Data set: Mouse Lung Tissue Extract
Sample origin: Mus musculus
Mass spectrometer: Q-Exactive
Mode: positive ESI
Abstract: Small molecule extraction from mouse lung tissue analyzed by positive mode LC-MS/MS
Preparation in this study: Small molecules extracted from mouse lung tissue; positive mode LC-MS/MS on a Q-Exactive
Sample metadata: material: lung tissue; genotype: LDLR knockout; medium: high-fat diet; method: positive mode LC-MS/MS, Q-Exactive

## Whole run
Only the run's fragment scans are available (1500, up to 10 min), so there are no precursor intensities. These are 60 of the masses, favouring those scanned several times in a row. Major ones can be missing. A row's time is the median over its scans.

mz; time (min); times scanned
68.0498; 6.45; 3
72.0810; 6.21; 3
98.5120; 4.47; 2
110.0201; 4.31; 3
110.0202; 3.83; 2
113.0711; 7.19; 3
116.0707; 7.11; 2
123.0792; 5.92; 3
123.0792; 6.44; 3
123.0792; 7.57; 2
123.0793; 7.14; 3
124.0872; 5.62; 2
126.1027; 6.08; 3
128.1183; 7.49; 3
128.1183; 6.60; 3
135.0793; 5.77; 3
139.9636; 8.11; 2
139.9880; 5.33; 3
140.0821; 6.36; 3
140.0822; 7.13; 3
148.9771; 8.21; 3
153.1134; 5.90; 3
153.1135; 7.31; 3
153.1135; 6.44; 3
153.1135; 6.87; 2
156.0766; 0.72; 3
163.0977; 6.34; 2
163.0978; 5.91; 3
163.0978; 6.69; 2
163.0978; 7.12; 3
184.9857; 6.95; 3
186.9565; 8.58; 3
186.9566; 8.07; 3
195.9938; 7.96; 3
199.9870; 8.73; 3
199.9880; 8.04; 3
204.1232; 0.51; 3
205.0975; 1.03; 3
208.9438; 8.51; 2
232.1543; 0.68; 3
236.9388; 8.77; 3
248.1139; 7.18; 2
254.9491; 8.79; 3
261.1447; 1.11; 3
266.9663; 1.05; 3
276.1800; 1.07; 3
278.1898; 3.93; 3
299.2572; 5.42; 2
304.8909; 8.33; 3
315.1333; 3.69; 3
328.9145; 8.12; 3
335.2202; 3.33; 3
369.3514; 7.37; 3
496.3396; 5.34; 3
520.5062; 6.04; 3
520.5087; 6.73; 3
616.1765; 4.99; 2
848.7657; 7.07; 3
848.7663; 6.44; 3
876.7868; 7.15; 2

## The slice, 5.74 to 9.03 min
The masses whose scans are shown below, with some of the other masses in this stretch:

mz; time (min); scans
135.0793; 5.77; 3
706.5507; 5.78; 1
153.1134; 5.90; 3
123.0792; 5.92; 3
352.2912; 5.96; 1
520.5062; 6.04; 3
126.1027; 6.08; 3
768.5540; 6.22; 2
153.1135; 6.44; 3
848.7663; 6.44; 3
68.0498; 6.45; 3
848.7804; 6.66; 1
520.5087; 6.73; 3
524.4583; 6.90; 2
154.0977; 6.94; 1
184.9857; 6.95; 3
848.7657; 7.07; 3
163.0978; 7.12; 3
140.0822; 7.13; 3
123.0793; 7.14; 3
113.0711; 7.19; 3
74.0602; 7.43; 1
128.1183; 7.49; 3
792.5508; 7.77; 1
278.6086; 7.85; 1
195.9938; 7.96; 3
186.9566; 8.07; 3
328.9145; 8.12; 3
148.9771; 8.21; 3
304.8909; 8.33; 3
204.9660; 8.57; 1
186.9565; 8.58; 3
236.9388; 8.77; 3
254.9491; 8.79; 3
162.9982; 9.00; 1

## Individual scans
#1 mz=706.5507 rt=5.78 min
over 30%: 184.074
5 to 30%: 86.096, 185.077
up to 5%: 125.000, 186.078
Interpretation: Formula candidates: C37H77N3O7P+, score 0.11. By mass alone: 86.096 C5H12N+.

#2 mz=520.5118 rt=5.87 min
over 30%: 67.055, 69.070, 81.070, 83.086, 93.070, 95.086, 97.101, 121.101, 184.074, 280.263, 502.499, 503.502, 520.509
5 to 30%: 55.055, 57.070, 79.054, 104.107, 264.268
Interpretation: By mass alone: 121.101 C9H13+, 104.107 C5H14NO+, 97.101 C7H13+, 95.086 C7H11+, 93.070 C7H9+, 83.086 C6H11+, 81.070 C6H9+, 79.054 C6H7+, 69.070 C5H9+, 67.055 C5H7+, 57.070 C4H9+, 55.055 C4H7+. Often a marker: 104.107 (choline); isomers are possible.

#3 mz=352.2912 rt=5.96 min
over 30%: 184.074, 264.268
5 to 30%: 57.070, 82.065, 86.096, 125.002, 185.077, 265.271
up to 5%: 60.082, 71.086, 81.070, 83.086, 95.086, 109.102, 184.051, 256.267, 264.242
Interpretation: By mass alone: 86.096 C5H12N+, 82.065 C5H8N+, 57.070 C4H9+.

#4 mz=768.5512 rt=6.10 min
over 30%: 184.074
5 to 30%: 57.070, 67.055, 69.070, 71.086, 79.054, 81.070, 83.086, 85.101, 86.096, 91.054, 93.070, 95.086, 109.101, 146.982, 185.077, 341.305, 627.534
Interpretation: Tentative composition C43H79NO8P+. A better scan would help confirm this.
Fragment ions:
- m/z 627.534 C41H71O4+ (loss of C2H8NO4P)
- m/z 341.305 C21H41O3+
- m/z 184.074 C5H15NO4P+
- m/z 109.101 C8H13+
- m/z 95.086 C7H11+
- m/z 93.070 C7H9+
- m/z 91.054 C7H7+
- m/z 86.096 C5H12N+
- m/z 85.101 C6H13+
- m/z 83.086 C6H11+
- m/z 81.070 C6H9+
- m/z 79.054 C6H7+
- m/z 71.086 C5H11+
- m/z 69.070 C5H9+
- m/z 67.055 C5H7+
- m/z 57.070 C4H9+

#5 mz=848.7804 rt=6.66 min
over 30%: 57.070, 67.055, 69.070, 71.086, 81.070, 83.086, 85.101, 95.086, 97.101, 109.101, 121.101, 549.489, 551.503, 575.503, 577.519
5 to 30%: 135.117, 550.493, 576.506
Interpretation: By mass alone: 135.117 C10H15+, 121.101 C9H13+, 109.101 C8H13+, 97.101 C7H13+, 95.086 C7H11+, 85.101 C6H13+, 83.086 C6H11+, 81.070 C6H9+, 71.086 C5H11+, 69.070 C5H9+, 67.055 C5H7+, 57.070 C4H9+.

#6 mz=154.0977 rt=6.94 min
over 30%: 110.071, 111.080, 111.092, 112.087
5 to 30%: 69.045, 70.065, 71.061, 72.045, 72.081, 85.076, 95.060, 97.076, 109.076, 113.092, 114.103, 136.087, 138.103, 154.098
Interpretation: [M+H]+ of C7H11N3O; best candidate, uncertain: N-Acetylhistamine, CC(=O)NCCc1c[nH]cn1.
Fragment ions:
- m/z 154.098 precursor
- m/z 136.087 C7H10N3+ (loss of H2O)
- m/z 112.087 C5H10N3+ (loss of C2H2O)
- m/z 111.092 C6H11N2+ (loss of HNCO)
- m/z 110.071 C5H8N3+ (loss of C2H4O)
- m/z 109.076 C6H9N2+ (loss of CH3NO)
- m/z 97.076 C5H9N2+ (loss of C2H3NO)
- m/z 95.060 C5H7N2+ (loss of C2H5NO)
- m/z 85.076 C4H9N2+ (loss of C3H3NO)
- m/z 72.081 C4H10N+ (loss of C3H2N2O)
- m/z 72.045 C3H6NO+ (loss of C4H6N2)
- m/z 71.061 C3H7N2+ (loss of C4H5NO)
- m/z 70.065 C4H8N+ (loss of C3H4N2O)
- m/z 69.045 C3H5N2+ (loss of C4H7NO)
Candidates for C7H11N3O [M+H]+, with the chance of each:
- N-Acetylhistamine, CC(=O)NCCc1c[nH]cn1, p=0.58
- not listed, p=0.42

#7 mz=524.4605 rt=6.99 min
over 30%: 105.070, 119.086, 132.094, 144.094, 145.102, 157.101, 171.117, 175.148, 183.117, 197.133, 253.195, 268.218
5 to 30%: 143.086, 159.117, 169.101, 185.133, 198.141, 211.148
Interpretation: By mass alone: 171.117 C13H15+, 169.101 C13H13+, 159.117 C12H15+, 157.101 C12H13+, 145.102 C11H13+, 143.086 C11H11+, 119.086 C9H11+, 105.070 C8H9+.

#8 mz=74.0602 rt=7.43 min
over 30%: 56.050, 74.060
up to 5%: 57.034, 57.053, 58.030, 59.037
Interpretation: Ion C3H8NO+, likely [M+H]+ of C3H7NO; structure open.
Fragment ions:
- m/z 74.060 precursor
- m/z 57.034 C3H5O+ (loss of NH3)
- m/z 56.050 C3H6N+ (loss of H2O)
Candidates for C3H7NO [M+H]+, with the chance of each:
- Aminoacetone, CC(=O)CN, p=0.42
- Acetone oxime, CC(C)=NO, p=0.06
- N-Methylacetamide, CNC(C)=O, p=0.03
- 3-Aminopropanal, NCCC=O, p=0.03
- not listed, p=0.46

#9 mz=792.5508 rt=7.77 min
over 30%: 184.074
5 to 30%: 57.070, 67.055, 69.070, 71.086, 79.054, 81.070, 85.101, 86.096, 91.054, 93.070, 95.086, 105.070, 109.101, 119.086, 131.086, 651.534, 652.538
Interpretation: Tentative composition C45H79NO8P+.
Fragment ions:
- m/z 651.534 C43H71O4+ (loss of C2H8NO4P)
- m/z 184.074 C5H15NO4P+
- m/z 131.086 C10H11+
- m/z 119.086 C9H11+
- m/z 109.101 C8H13+
- m/z 105.070 C8H9+
- m/z 95.086 C7H11+
- m/z 93.070 C7H9+
- m/z 91.054 C7H7+
- m/z 86.096 C5H12N+
- m/z 85.101 C6H13+
- m/z 81.070 C6H9+
- m/z 79.054 C6H7+
- m/z 71.086 C5H11+
- m/z 69.070 C5H9+
- m/z 67.055 C5H7+
- m/z 57.070 C4H9+

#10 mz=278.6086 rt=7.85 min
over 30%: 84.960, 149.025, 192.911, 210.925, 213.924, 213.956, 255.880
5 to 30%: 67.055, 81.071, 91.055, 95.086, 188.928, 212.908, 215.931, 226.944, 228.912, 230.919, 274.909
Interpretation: Reads as inorganic or metal-containing ion.

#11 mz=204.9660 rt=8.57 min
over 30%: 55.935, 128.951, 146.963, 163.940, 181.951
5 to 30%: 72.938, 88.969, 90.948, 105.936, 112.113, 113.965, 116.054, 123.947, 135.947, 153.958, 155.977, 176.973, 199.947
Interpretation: Reads as inorganic or metal-containing ion.

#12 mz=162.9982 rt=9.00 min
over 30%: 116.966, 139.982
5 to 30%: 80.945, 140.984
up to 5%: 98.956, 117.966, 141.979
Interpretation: Reads as inorganic or metal-containing ion.

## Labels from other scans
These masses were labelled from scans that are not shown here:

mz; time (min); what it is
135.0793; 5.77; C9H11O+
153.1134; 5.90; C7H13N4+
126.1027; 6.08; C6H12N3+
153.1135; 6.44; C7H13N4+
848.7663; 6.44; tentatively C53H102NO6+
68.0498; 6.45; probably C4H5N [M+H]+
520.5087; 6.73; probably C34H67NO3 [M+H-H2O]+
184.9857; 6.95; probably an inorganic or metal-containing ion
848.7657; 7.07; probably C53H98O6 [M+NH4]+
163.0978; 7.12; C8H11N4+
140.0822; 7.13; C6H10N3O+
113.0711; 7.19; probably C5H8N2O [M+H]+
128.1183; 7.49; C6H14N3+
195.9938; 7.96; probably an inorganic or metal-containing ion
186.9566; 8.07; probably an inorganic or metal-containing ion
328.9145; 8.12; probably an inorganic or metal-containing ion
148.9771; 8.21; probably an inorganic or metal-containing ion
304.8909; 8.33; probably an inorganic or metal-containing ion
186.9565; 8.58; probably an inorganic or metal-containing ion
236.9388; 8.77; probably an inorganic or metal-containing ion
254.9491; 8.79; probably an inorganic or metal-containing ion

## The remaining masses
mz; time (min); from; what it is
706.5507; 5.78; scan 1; unlabelled
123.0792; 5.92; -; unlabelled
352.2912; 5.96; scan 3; unlabelled
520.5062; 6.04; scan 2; unlabelled
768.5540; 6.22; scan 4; tentatively C43H79NO8P+
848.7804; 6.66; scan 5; unlabelled
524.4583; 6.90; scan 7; unlabelled
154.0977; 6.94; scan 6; tentatively N-Acetylhistamine, C7H11N3O [M+H]+
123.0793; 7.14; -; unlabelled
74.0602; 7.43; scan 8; probably C3H7NO [M+H]+
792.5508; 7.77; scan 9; tentatively C45H79NO8P+
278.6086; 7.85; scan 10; probably an inorganic or metal-containing ion
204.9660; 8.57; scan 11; probably an inorganic or metal-containing ion
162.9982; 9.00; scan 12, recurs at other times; probably an inorganic or metal-containing ion (perhaps background, or a peak's tail)